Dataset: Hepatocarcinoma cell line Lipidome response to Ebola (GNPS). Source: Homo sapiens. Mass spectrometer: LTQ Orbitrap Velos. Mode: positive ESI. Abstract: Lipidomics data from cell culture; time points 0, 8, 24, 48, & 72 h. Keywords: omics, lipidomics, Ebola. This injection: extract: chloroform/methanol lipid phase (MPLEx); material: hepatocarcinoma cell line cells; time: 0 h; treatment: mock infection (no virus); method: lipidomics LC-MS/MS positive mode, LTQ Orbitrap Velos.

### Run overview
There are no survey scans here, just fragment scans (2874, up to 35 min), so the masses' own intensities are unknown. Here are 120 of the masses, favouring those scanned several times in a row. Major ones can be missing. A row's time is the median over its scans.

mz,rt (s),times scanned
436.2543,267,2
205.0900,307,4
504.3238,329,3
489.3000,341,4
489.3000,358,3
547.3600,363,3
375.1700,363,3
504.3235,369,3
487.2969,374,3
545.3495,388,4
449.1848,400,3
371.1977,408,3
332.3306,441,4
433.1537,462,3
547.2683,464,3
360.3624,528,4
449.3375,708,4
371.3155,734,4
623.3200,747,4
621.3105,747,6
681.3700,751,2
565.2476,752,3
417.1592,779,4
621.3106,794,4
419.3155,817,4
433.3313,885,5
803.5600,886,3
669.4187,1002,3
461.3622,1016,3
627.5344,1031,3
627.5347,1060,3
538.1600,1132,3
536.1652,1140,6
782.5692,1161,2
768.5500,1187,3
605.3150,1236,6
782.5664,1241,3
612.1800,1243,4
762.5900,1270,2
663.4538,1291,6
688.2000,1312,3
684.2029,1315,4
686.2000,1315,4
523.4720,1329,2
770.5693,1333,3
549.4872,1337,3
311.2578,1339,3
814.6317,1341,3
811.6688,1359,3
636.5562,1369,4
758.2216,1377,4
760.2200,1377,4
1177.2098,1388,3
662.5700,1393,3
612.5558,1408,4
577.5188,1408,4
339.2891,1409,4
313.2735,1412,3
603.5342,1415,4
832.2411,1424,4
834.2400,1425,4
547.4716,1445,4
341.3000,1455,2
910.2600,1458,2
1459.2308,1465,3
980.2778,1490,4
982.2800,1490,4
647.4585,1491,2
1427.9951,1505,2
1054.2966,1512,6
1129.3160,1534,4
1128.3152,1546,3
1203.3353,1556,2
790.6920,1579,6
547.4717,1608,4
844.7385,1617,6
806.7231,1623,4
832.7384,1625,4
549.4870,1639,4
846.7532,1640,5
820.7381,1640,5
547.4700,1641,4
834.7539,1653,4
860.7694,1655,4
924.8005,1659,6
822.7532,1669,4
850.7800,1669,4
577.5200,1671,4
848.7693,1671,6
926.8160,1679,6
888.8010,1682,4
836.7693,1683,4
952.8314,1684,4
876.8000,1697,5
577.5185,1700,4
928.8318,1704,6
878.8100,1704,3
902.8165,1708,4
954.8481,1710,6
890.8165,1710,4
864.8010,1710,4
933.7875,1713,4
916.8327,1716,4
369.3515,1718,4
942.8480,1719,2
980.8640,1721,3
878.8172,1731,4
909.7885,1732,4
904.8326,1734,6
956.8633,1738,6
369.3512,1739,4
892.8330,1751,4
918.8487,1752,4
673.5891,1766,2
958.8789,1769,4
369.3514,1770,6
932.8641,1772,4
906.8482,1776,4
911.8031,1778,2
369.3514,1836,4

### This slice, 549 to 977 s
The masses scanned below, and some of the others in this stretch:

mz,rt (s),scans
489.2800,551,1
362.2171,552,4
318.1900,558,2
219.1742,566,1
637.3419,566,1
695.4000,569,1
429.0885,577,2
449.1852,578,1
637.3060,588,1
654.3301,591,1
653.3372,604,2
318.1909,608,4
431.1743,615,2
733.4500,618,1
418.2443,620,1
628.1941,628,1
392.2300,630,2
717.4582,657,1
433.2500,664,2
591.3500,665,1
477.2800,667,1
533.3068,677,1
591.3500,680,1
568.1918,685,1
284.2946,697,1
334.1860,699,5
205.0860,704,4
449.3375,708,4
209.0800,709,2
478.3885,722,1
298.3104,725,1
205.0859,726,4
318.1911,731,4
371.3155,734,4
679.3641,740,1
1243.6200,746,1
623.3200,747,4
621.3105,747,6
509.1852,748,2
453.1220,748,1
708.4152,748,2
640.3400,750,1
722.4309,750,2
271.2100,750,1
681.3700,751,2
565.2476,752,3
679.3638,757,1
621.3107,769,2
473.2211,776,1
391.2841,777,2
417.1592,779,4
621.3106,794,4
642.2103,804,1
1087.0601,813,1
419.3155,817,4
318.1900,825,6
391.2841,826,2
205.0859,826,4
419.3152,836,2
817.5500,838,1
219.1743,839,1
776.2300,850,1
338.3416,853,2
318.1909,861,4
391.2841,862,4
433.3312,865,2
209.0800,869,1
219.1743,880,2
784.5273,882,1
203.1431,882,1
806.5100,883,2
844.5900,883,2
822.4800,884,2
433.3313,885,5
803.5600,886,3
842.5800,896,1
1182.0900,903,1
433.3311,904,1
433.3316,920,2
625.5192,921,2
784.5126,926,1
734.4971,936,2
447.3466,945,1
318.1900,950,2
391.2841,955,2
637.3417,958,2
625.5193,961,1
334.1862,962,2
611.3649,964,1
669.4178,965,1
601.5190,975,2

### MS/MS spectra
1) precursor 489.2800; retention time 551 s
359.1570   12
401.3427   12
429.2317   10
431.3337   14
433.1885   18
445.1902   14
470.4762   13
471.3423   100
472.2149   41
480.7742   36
Best ion formula, uncertain: C26H42NaO7+. This scan alone may not settle the call. Some main peaks are unassigned, so the spectrum may be mixed.

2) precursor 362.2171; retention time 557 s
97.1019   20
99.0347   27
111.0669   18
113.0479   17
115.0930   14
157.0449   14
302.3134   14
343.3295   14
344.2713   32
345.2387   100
Small ions: 111.0669 C4H7N4+.

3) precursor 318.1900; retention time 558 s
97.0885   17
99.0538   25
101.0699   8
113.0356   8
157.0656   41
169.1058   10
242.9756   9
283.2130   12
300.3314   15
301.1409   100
Ion formula C15H28NO6+; adduct and structure open. This scan alone may not settle the call. Some main peaks are unassigned, so the spectrum may be mixed.

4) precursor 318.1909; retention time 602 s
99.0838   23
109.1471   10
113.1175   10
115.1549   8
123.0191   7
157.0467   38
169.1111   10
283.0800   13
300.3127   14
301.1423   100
Ion formula C15H28NO6+; adduct and structure open. This scan alone may not settle the call. Some main peaks are unassigned, so the spectrum may be mixed.

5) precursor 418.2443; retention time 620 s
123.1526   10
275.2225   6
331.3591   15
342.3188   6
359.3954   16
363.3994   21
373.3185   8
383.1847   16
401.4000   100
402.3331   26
Best ion formula, uncertain: C20H36NO8+. This scan alone may not settle the call. Some main peaks are unassigned, so the spectrum may be mixed.

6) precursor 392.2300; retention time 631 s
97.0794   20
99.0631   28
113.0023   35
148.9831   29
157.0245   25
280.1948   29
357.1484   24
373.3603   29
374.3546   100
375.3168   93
No annotation.

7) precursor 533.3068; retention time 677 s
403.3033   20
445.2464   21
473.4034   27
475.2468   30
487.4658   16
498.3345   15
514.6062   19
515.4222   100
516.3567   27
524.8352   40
Best ion formula, uncertain: C28H46NaO8+. This scan alone may not settle the call. Some main peaks are unassigned, so the spectrum may be mixed.

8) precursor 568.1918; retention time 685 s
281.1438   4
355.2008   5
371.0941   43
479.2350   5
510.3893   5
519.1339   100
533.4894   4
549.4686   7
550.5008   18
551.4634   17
Reads as siloxane background ion. This scan alone may not settle the call. Confidence 0.93.

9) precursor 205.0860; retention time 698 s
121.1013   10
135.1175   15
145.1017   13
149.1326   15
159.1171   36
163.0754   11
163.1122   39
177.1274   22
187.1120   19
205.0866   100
Best ion formula, uncertain: C12H13O3+. This scan alone may not settle the call.

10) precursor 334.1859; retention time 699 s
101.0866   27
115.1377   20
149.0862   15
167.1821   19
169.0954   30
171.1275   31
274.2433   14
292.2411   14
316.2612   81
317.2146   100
Ion formula C15H28NO7+; adduct and structure open. This scan alone may not settle the call. Some main peaks are unassigned, so the spectrum may be mixed.

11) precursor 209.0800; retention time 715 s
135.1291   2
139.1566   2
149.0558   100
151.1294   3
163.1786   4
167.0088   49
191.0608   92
Best ion formula, uncertain: C11H13O4+. This scan alone may not settle the call. Some main peaks are unassigned, so the spectrum may be mixed.

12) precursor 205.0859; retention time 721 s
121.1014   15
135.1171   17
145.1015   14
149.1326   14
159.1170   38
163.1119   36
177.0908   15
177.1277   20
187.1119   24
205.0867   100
Best ion formula, uncertain: C12H13O3+. This scan alone may not settle the call.

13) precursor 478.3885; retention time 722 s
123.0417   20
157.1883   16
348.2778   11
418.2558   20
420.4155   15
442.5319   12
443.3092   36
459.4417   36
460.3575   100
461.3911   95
Best ion formula, uncertain: C29H52NO4+. Some main peaks are unassigned, so the spectrum may be mixed.

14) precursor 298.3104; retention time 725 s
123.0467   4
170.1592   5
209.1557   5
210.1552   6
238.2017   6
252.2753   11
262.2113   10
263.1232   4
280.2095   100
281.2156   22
Best ion formula, uncertain: C19H40NO+. Some main peaks are unassigned, so the spectrum may be mixed.

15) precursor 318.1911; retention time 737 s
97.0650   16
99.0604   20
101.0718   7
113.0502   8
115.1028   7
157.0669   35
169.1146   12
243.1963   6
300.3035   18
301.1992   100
Ion formula C15H28NO6+; adduct and structure open. This scan alone may not settle the call. Some main peaks are unassigned, so the spectrum may be mixed.

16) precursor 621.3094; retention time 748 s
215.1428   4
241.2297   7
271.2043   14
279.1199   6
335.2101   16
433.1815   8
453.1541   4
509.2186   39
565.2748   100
Ion formula C33H51O7P2+; adduct and structure open. This scan alone may not settle the call. Some main peaks are unassigned, so the spectrum may be mixed.

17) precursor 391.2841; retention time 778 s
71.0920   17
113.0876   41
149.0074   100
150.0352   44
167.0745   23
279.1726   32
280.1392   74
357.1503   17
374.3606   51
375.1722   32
Best ion formula, uncertain: C24H39O4+. Some main peaks are unassigned, so the spectrum may be mixed.

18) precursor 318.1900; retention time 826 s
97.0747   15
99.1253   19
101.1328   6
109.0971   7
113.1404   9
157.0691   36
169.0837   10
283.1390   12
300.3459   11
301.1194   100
Ion formula C15H28NO6+; adduct and structure open. This scan alone may not settle the call. Some main peaks are unassigned, so the spectrum may be mixed.

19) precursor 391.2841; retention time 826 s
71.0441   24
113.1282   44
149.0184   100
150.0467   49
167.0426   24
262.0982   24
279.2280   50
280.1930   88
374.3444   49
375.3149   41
C24H39O4+; most likely C24H38O4 as [M+H]+. No structure assigned. Some main peaks are unassigned, so the spectrum may be mixed.

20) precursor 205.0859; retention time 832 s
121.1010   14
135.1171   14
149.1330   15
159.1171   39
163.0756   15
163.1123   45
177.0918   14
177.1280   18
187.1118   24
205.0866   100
Best ion formula, uncertain: C12H13O3+. This scan alone may not settle the call.

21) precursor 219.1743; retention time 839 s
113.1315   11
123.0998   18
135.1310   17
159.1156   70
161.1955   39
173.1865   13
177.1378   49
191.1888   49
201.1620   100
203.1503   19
Best ion formula, uncertain: C15H23O+. This scan alone may not settle the call. Some main peaks are unassigned, so the spectrum may be mixed.

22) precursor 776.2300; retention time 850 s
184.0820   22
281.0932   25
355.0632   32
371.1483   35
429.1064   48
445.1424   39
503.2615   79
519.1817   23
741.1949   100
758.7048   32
Reads as siloxane background ion. This scan alone may not settle the call. Confidence 0.93.

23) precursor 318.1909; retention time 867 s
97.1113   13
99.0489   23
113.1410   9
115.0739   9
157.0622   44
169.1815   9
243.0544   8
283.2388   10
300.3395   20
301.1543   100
Ion formula C15H28NO6+; adduct and structure open. This scan alone may not settle the call. Some main peaks are unassigned, so the spectrum may be mixed.

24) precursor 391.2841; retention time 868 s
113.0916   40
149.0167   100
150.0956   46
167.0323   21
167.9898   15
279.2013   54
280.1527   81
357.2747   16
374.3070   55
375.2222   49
Best ion formula, uncertain: C24H39O4+. Some main peaks are unassigned, so the spectrum may be mixed.

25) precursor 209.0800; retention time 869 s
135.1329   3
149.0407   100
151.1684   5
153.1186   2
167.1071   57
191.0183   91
Best ion formula, uncertain: C11H13O4+. This scan alone may not settle the call. Some main peaks are unassigned, so the spectrum may be mixed.

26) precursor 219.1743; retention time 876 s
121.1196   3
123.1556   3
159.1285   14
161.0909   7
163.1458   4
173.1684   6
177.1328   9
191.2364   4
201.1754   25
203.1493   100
Best ion formula, uncertain: C15H23O+. This scan alone may not settle the call. Some main peaks are unassigned, so the spectrum may be mixed.

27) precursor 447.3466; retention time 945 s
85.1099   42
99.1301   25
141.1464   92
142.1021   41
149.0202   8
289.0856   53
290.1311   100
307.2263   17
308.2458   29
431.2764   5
Best ion formula, uncertain: C28H47O4+. Some main peaks are unassigned, so the spectrum may be mixed.

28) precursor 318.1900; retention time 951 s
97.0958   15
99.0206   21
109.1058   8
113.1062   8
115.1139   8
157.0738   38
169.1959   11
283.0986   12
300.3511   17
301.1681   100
Ion formula C15H28NO6+; adduct and structure open. This scan alone may not settle the call.

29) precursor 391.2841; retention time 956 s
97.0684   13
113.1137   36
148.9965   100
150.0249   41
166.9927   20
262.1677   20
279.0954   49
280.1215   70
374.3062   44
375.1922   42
Best ion formula, uncertain: C24H39O4+. Some main peaks are unassigned, so the spectrum may be mixed.

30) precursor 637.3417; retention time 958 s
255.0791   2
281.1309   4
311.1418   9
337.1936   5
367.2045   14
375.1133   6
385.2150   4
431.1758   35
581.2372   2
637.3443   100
Tentative formulas, best first: C34H55O7P2+, score 0.67. Top candidate: [M+H]+ of C34H54O7P2. If C34H55O7P2+: assigned product ions: 431.1758 C20H33O6P2+, 375.1133 C16H25O6P2+, 367.2045 C20H32O4P+, 337.1936 C19H30O3P+, 311.1418 C16H24O4P+, 281.1309 C15H22O3P+, 255.0791 C12H16O4P+.

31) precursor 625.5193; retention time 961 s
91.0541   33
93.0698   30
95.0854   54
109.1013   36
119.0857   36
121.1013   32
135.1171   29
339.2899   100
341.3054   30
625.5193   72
Best ion formula, uncertain: C41H69O4+.
Assigned peaks: 91.0541 = C7H7+; 93.0698 = C7H9+; 95.0854 = C7H11+; 109.1013 = C8H13+; 119.0857 = C9H11+; 121.1013 = C9H13+; 135.1171 = C10H15+; 339.2899 = C21H39O3+; 341.3054 = C21H41O3+; 625.5193 = precursor

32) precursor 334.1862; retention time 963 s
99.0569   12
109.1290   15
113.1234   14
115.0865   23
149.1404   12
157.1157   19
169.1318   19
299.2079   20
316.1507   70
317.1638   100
Small ions: 149.1404 C5H17N4O+, 115.0865 C5H11N2O+.

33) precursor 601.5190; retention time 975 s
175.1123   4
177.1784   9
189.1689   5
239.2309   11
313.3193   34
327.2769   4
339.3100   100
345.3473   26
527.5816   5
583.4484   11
Best ion formula, uncertain: C39H69O4+. This scan alone may not settle the call. Some main peaks are unassigned, so the spectrum may be mixed.

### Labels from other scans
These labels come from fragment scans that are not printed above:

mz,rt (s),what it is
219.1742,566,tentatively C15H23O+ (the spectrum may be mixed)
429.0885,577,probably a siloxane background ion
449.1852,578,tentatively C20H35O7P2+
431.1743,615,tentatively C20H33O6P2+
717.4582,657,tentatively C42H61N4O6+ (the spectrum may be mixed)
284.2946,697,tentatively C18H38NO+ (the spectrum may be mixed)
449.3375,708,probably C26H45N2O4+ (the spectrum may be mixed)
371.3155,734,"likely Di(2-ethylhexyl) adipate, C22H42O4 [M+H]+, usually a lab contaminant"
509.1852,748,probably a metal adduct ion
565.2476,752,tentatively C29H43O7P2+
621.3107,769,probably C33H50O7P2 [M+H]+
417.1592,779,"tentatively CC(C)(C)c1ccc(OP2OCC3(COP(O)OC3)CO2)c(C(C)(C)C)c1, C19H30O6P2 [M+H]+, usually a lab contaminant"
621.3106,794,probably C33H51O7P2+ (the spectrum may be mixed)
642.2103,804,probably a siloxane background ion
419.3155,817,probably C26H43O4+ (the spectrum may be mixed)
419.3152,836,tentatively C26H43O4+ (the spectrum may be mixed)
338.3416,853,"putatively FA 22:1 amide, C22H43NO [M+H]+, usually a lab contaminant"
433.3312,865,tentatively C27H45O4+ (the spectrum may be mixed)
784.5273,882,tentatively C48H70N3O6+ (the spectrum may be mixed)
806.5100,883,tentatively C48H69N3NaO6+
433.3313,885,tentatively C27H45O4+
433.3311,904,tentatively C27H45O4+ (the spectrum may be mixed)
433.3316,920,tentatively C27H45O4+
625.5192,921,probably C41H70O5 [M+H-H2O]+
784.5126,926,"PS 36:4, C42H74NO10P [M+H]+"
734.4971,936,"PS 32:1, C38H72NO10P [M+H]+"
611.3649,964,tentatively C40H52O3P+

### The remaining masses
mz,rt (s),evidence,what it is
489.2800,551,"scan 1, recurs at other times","tentatively C26H42NaO7+ (the spectrum may be mixed) (perhaps background, or a peak's tail)"
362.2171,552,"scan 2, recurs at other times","unknown (perhaps background, or a peak's tail)"
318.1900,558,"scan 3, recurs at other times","probably C15H28NO6+ (the spectrum may be mixed) (perhaps background, or a peak's tail)"
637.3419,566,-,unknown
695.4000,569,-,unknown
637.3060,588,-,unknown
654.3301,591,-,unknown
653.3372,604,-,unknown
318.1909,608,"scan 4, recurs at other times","probably C15H28NO6+ (the spectrum may be mixed) (perhaps background, or a peak's tail)"
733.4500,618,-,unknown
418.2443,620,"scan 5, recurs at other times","tentatively C20H36NO8+ (the spectrum may be mixed) (perhaps background, or a peak's tail)"
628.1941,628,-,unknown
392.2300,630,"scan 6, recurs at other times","unknown (perhaps background, or a peak's tail)"
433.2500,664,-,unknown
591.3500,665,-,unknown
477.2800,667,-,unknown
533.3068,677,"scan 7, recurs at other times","tentatively C28H46NaO8+ (the spectrum may be mixed) (perhaps background, or a peak's tail)"
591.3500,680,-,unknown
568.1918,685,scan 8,probably a siloxane background ion
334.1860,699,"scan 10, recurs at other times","probably C15H28NO7+ (the spectrum may be mixed) (perhaps background, or a peak's tail)"
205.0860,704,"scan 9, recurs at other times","tentatively C12H13O3+ (perhaps background, or a peak's tail)"
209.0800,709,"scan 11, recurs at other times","tentatively C11H13O4+ (the spectrum may be mixed) (perhaps background, or a peak's tail)"
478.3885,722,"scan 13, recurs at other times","tentatively C29H52NO4+ (the spectrum may be mixed) (perhaps background, or a peak's tail)"
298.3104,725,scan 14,tentatively C19H40NO+ (the spectrum may be mixed)
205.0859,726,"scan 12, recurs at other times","tentatively C12H13O3+ (perhaps background, or a peak's tail)"
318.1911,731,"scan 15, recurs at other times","probably C15H28NO6+ (the spectrum may be mixed) (perhaps background, or a peak's tail)"
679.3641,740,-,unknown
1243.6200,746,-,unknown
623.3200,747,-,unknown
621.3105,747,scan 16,probably C33H51O7P2+ (the spectrum may be mixed)
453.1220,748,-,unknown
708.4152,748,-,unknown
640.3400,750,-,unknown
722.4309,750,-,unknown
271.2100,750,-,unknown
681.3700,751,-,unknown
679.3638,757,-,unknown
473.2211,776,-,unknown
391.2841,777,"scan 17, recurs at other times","tentatively C24H39O4+ (the spectrum may be mixed) (perhaps background, or a peak's tail)"
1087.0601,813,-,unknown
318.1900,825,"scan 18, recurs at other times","probably C15H28NO6+ (the spectrum may be mixed) (perhaps background, or a peak's tail)"
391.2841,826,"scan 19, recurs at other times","probably C24H38O4 [M+H]+ (the spectrum may be mixed) (perhaps background, or a peak's tail)"
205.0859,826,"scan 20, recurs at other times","tentatively C12H13O3+ (perhaps background, or a peak's tail)"
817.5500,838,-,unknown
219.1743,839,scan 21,tentatively C15H23O+ (the spectrum may be mixed)
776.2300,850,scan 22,probably a siloxane background ion
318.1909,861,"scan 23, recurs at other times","probably C15H28NO6+ (the spectrum may be mixed) (perhaps background, or a peak's tail)"
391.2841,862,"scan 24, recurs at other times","tentatively C24H39O4+ (the spectrum may be mixed) (perhaps background, or a peak's tail)"
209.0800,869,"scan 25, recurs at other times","tentatively C11H13O4+ (the spectrum may be mixed) (perhaps background, or a peak's tail)"
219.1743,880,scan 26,tentatively C15H23O+ (the spectrum may be mixed)
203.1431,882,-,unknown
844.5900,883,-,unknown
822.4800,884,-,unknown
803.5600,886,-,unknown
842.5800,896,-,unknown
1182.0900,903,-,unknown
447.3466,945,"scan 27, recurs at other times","tentatively C28H47O4+ (the spectrum may be mixed) (perhaps background, or a peak's tail)"
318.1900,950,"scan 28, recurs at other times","probably C15H28NO6+ (perhaps background, or a peak's tail)"
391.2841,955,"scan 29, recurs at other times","tentatively C24H39O4+ (the spectrum may be mixed) (perhaps background, or a peak's tail)"
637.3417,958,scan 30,unknown
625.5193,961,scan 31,tentatively C41H69O4+
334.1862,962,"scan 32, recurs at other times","unknown (perhaps background, or a peak's tail)"
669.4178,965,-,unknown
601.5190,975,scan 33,tentatively C39H69O4+ (the spectrum may be mixed)